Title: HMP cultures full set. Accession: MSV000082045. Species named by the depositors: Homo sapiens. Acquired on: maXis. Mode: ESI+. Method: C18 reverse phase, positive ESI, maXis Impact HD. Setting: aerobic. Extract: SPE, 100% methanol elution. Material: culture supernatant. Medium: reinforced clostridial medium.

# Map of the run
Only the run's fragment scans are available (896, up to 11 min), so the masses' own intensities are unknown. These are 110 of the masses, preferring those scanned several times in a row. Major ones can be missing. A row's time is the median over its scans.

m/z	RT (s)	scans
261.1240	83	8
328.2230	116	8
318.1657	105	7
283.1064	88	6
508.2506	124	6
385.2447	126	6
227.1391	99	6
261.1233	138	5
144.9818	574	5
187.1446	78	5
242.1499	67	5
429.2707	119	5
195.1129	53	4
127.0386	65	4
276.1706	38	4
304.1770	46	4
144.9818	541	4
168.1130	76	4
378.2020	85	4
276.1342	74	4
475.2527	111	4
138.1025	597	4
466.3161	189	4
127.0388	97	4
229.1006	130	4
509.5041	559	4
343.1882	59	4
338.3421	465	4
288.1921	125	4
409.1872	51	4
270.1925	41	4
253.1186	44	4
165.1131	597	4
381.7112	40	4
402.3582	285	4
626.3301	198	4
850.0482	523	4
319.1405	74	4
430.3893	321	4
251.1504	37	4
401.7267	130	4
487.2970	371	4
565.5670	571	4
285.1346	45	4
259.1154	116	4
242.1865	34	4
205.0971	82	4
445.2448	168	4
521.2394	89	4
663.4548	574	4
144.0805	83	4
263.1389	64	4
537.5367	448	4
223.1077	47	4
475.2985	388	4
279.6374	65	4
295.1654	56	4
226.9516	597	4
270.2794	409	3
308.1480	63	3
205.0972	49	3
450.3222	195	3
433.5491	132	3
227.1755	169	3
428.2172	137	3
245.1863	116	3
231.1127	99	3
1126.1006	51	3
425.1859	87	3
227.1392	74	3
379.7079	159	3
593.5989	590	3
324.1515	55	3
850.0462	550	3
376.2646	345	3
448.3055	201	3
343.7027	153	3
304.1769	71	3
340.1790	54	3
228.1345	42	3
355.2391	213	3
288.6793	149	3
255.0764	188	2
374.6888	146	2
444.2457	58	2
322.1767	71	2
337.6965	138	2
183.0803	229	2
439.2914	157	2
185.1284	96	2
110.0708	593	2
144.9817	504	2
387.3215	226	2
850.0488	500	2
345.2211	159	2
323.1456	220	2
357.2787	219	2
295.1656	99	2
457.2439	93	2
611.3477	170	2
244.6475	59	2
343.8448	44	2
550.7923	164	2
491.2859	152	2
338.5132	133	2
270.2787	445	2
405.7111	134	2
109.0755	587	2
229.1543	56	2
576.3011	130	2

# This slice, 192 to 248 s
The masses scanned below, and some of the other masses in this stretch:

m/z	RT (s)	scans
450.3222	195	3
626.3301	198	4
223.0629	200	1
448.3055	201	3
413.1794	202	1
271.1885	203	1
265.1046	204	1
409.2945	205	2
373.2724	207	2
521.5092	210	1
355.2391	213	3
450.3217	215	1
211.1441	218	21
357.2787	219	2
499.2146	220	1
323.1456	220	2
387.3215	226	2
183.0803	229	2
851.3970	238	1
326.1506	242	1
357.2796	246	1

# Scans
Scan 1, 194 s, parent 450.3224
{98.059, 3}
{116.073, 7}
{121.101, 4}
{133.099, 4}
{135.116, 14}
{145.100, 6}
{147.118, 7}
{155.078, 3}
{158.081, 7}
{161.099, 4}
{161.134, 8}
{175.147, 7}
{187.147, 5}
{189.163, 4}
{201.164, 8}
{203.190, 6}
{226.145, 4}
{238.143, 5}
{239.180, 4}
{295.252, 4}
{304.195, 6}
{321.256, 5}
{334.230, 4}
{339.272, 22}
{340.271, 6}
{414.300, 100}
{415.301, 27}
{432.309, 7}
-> Formula C26H43NO5, ion [M+H]+. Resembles Glycoursodeoxycholic acid (CC(CCC(=O)NCC(=O)O)C1CCC2C3C(O)CC4CC(O)CCC4(C)C3CCC12C) but not peak for peak; possibly an isomer. The isomer glycodeoxycholic acid (CC(CCC(=O)NCC(=O)O)C1CCC2C3CCC4CC(O)CCC4(C)C3CC(O)C12C) fits about as well.
Peaks:
121.101 C9H13+
135.116 C10H15+
158.081 C7H12NO3+
175.147 C13H19+
187.147 C14H19+
189.163 C14H21+
201.164 C15H21+
238.143 C13H20NO3+
239.180 C18H23+
321.256 C24H33+
414.300 C26H40NO3+
432.309 C26H42NO4+

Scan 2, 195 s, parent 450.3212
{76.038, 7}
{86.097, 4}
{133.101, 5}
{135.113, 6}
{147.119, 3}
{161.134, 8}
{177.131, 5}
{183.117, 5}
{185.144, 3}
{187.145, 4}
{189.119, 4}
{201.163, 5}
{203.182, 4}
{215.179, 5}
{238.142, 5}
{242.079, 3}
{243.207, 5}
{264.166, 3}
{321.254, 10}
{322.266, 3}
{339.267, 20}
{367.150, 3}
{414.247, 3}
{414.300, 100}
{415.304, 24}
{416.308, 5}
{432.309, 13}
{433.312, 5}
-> [M+H]+ of C26H43NO5. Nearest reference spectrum Glycoursodeoxycholic acid, CC(CCC(=O)NCC(=O)O)C1CCC2C3C(O)CC4CC(O)CCC4(C)C3CCC12C; the fit is partial, so an isomer is as likely. The isomer Glycohyodeoxycholic acid (CC(CCC(=O)NCC(=O)O)C1CCC2C3CC(O)C4CC(O)CCC4(C)C3CCC12C) fits about as well.
Peaks:
201.163 C15H21+
215.179 C16H23+
238.142 C13H20NO3+
339.267 C24H35O+
414.300 C26H40NO3+
432.309 C26H42NO4+

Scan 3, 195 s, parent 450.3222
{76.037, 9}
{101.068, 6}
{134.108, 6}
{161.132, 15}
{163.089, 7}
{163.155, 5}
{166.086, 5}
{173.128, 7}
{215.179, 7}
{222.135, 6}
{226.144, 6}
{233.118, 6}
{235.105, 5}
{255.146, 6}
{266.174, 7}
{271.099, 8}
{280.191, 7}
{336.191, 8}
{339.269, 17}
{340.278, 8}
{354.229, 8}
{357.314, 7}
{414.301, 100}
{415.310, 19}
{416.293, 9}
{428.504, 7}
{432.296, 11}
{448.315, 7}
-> Glycohyodeoxycholic acid, CC(CCC(=O)NCC(=O)O)C1CCC2C3CC(O)C4CC(O)CCC4(C)C3CCC12C or a close isomer (C26H43NO5, [M+H]+).
Peaks:
161.132 C12H17+
166.086 C9H12NO2+
215.179 C16H23+
222.135 C9H20NO5+
226.144 C12H20NO3+
233.118 C14H17O3+
266.174 C15H24NO3+
280.191 C16H26NO3+
339.269 C24H35O+
354.229 C19H32NO5+
357.314 C25H41O+
414.301 C26H40NO3+
415.310 C26H41NO3+•

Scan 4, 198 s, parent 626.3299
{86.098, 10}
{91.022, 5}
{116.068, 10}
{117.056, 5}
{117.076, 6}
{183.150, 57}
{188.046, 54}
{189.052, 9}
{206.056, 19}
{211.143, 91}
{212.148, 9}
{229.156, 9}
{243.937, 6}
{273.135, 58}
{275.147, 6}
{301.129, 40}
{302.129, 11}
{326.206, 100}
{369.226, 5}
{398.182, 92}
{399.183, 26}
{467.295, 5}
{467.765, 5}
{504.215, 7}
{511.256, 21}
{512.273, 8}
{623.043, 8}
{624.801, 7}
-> C31H44N7O7+; most likely C31H43N7O7 as [M+H]+. No structure assigned.
Peaks:
183.150 C10H19N2O+
188.046 C9H6N3O2+
206.056 C9H8N3O3+
211.143 C11H19N2O2+
302.129 C19H16N3O+
398.182 C20H24N5O4+
467.295 C22H39N6O5+
511.256 C27H35N4O6+

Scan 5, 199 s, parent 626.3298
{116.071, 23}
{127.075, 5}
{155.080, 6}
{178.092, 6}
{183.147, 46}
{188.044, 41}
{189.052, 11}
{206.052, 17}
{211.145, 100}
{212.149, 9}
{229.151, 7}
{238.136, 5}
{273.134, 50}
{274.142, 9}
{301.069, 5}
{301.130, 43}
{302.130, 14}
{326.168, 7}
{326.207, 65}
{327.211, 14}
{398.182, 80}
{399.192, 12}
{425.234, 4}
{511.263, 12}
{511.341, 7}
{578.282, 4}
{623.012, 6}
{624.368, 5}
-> C31H44N7O7+; most likely C31H43N7O7 as [M+H]+. No structure assigned. Class: Carboxylic acids and derivatives.
Peaks:
116.071 C5H10NO2+
127.075 C7H11O2+
155.080 C7H11N2O2+
188.044 C9H6N3O2+
189.052 C7H5N6O+
398.182 C20H24N5O4+
511.263 C26H35N6O5+
511.341 C28H43N6O3+

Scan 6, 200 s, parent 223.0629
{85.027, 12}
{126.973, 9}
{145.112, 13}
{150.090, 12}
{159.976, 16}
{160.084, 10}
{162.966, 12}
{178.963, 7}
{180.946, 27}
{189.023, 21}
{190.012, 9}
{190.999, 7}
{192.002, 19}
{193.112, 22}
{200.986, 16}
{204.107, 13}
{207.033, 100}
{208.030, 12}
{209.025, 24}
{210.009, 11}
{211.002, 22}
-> Likely siloxane background ion. This scan alone may not settle the call.

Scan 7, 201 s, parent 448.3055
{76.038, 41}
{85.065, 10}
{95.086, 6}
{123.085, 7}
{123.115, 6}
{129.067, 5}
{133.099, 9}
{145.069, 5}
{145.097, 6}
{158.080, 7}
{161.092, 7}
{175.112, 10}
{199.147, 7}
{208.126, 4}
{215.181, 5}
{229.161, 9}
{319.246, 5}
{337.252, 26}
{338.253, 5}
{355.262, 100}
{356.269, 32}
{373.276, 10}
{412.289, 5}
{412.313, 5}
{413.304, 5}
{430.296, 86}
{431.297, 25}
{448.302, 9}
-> C26H42NO5+; most likely C26H41NO5 as [M+H]+. No structure assigned.
Peaks:
76.038 C2H6NO2+
85.065 C5H9O+
95.086 C7H11+
158.080 C7H12NO3+
175.112 C12H15O+
199.147 C15H19+
319.246 C17H35O5+
337.252 C24H33O+
355.262 C24H35O2+
430.296 C26H40NO4+
448.302 C26H42NO5+ precursor
Possible structures for C26H41NO5 [M+H]+ (probability):
13% 7-oxo-glycolithocholate, CC(CCC(=O)NCC(=O)O)C1CCC2C3C(=O)CC4CC(O)CCC4(C)C3CCC12C
4% CC(CCC(=O)NCC(=O)O)C1CCC2C3CC(=O)C4CC(O)CCC4(C)C3CCC12C (in silico)
83% something else

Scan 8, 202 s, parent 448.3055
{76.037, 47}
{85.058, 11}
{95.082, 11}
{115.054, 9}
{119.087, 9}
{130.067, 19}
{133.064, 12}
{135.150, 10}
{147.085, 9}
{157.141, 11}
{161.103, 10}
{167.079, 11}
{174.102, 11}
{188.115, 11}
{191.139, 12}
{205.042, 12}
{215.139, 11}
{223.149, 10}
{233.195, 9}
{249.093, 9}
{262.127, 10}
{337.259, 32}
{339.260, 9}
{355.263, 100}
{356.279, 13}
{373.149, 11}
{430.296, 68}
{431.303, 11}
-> Composition C26H42NO5+; not identified further.
Peaks:
115.054 C9H7+
133.064 C9H9O+
337.259 C20H35NO3+•
355.263 C24H35O2+
356.279 C20H38NO4+
430.296 C26H40NO4+
431.303 C26H41NO4+•
Possible structures for C26H41NO5 [M+H]+ (probability):
14% 7-oxo-glycolithocholate, CC(CCC(=O)NCC(=O)O)C1CCC2C3C(=O)CC4CC(O)CCC4(C)C3CCC12C
3% CC(CCC(=O)NCC(=O)O)C1CCC2C3C(O)CC4CC(=O)CCC4(C)C3CCC12C (in silico)
83% something else

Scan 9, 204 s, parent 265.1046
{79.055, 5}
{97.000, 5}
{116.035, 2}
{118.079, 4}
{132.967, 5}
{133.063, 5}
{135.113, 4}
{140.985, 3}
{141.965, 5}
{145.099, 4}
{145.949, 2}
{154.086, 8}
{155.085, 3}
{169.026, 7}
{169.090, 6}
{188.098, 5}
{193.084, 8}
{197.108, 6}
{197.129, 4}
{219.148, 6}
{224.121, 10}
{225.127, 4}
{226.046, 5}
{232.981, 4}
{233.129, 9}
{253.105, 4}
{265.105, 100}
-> Neutral losses: C5H8O4 to 133.063. Small ions: 155.085 C12H11+, 79.055 C6H7+.

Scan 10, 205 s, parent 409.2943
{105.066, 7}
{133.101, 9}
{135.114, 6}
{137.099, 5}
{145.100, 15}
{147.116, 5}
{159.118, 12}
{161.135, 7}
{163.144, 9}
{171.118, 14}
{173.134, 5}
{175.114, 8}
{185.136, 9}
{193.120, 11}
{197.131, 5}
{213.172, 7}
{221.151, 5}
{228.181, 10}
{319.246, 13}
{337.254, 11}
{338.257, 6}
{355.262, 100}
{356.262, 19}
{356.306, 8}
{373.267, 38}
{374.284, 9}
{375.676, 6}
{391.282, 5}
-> Composition C24H41O5+; not identified further.
Peaks:
133.101 C10H13+
145.100 C11H13+
147.116 C11H15+
193.120 C12H17O2+
197.131 C15H17+
319.246 C17H35O5+
337.254 C24H33O+
355.262 C24H35O2+
391.282 C24H39O4+
Possible structures for C24H40O5 [M+H]+ (probability):
15% Muricholic acid, CC(CCC(=O)O)C1CCC2C3C(O)C(O)C4CC(O)CCC4(C)C3CCC12C
85% something else

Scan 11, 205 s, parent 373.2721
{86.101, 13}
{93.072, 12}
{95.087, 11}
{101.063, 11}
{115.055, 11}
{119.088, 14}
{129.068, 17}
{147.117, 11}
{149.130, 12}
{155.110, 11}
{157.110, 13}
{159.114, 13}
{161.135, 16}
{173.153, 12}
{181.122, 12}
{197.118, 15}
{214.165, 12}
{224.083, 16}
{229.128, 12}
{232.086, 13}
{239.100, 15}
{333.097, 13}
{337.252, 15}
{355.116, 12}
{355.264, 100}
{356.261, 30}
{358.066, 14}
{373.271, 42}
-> Ion formula probably C24H37O3+. Much of the strong signal is not assigned to this ion.

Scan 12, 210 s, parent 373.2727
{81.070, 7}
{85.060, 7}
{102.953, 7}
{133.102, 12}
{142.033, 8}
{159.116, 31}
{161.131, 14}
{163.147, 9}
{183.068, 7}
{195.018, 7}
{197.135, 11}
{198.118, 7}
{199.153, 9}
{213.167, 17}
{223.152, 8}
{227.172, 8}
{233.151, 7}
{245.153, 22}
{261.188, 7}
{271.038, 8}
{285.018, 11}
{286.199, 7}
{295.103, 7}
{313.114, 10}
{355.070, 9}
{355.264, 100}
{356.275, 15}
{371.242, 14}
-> Composition C24H37O3+; not identified further.
Peaks:
81.070 C6H9+
133.102 C10H13+
159.116 C12H15+
163.147 C12H19+
245.153 C16H21O2+
355.264 C24H35O2+

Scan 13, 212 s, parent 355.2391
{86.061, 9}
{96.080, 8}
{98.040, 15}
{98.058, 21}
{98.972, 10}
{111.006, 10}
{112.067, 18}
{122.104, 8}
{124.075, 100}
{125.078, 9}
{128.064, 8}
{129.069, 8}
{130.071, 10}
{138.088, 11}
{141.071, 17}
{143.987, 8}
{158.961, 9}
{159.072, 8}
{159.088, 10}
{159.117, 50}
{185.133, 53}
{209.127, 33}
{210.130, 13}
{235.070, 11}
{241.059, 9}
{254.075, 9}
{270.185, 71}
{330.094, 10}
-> Small ions: 159.117 C12H15+, 129.069 C10H9+, 96.080 C6H10N+. Tentative formulas, best first: C22H31N2O2+ 0.20.

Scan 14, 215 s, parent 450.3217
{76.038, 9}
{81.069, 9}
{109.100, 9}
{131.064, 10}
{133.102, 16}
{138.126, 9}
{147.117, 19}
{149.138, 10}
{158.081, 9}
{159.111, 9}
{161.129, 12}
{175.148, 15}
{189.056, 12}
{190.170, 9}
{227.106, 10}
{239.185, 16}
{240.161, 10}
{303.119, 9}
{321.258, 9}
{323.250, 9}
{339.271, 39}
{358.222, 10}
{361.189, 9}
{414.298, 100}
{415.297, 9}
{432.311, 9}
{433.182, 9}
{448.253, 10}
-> Tentatively glycodeoxycholic acid, CC(CCC(=O)NCC(=O)O)C1CCC2C3CCC4CC(O)CCC4(C)C3CC(O)C12C or a related isomer (C26H43NO5, [M+H]+).
Peaks:
76.038 C2H6NO2+
81.069 C6H9+
109.100 C8H13+
147.117 C11H15+
158.081 C7H12NO3+
175.148 C13H19+
227.106 C15H15O2+
321.258 C24H33+
414.298 C26H40NO3+
432.311 C26H42NO4+
Possible structures for C26H43NO5 [M+H]+ (probability):
25% glycodeoxycholic acid, CC(CCC(=O)NCC(=O)O)C1CCC2C3CCC4CC(O)CCC4(C)C3CC(O)C12C
3% CC(CCC(=O)O)C1CCC2C3CCC4CC(OC(=O)CN)CCC4(C)C3CC(O)C12C
72% something else

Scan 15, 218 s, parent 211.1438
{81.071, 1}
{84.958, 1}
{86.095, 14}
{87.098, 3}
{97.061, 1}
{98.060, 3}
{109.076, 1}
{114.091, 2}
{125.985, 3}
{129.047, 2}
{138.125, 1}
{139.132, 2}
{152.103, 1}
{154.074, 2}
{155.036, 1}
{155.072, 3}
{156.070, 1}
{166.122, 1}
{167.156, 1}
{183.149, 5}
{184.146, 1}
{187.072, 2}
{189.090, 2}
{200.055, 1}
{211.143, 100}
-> C11H19N2O2+; most likely C11H18N2O2 as [M+H]+. No structure assigned.

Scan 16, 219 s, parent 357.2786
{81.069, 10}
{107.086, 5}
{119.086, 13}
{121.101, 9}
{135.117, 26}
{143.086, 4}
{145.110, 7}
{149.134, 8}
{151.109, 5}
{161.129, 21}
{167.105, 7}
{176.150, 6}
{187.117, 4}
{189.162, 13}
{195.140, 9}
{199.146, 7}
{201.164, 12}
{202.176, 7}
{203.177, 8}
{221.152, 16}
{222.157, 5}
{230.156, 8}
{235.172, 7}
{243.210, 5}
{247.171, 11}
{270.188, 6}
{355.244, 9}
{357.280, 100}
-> Composition C24H37O2+; not identified further.

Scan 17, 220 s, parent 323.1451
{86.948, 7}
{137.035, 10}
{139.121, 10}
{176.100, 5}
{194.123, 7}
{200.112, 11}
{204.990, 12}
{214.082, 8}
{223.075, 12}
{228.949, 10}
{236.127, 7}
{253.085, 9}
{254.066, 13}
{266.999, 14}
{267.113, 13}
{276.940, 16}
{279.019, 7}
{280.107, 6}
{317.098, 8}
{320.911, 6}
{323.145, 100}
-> Ion formula probably C15H24NaO6+. This ion alone may not settle the call.

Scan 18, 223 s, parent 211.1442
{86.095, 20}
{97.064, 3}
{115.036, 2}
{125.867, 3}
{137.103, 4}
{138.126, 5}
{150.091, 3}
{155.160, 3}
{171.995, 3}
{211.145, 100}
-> C11H19N2O2+; most likely C11H18N2O2 as [M+H]+. No structure assigned.
Peaks:
86.095 C5H12N+
97.064 C6H9O+
138.126 C9H16N+
150.091 C9H12NO+
211.145 C11H19N2O2+ precursor

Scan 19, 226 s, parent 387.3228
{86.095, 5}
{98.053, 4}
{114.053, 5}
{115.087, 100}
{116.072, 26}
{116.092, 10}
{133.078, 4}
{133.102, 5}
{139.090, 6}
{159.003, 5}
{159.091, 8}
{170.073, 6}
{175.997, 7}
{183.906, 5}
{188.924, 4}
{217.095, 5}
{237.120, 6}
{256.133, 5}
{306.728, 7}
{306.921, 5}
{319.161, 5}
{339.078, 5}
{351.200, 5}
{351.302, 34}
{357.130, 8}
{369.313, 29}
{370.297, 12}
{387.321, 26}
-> C21H43N2O4+; most likely C21H42N2O4 as [M+H]+. No structure assigned.
Peaks:
115.087 C5H11N2O+
133.102 C10H13+
159.091 C10H11N2+
351.302 C21H39N2O2+
369.313 C21H41N2O3+
370.297 C21H40NO4+
387.321 C21H43N2O4+ precursor

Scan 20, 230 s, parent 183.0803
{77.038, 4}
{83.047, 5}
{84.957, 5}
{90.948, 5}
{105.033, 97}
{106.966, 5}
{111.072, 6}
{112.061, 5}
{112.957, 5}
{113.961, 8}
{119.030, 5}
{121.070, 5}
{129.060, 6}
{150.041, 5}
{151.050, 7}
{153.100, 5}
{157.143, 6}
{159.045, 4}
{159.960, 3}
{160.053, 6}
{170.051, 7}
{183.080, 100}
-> Tentatively Benzophenone, O=C(c1ccccc1)c1ccccc1 or a related isomer (C13H10O, [M+H]+).
Peaks:
77.038 C6H5+
105.033 C7H5O+
183.080 C13H11O+ precursor
Possible structures for C13H10O [M+H]+ (probability):
43% Benzophenone, O=C(c1ccccc1)c1ccccc1
57% something else

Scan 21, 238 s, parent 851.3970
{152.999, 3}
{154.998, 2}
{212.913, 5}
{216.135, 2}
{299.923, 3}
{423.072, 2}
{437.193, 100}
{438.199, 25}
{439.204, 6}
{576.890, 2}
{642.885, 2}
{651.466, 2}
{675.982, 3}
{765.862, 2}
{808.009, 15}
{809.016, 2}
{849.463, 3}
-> Ion formula probably C48H60NaO12+. This ion alone may not settle the call.

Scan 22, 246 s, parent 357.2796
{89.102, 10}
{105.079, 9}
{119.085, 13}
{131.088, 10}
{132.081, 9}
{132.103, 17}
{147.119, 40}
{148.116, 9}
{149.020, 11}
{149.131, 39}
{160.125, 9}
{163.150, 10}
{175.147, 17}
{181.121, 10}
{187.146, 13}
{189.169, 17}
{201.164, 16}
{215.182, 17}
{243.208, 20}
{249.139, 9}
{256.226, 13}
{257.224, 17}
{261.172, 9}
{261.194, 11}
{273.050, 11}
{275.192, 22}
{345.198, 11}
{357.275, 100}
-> Ion formula probably C24H37O2+.

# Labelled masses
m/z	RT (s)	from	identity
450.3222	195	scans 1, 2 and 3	Glycohyodeoxycholic acid or an isomer, C26H43NO5 [M+H]+
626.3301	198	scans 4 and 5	probably C31H43N7O7 [M+H]+
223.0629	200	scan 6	probably a siloxane background ion
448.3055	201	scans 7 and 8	probably C26H41NO5 [M+H]+
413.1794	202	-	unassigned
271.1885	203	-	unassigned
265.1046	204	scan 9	unassigned
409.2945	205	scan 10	C24H41O5+
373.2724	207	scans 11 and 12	tentatively C24H37O3+ (the spectrum may be mixed)
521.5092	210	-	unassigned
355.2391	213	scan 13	unassigned
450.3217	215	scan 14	tentatively glycodeoxycholic acid or an isomer, C26H43NO5 [M+H]+
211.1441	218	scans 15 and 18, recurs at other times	probably C11H18N2O2 [M+H]+ (perhaps background, or a peak's tail)
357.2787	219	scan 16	probably C24H37O2+
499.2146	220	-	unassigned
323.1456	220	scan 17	tentatively C15H24NaO6+
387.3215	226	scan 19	probably C21H42N2O4 [M+H]+
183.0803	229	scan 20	tentatively Benzophenone or an isomer, C13H10O [M+H]+, usually a lab contaminant
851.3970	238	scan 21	tentatively C48H60NaO12+
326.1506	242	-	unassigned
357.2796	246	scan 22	tentatively C24H37O2+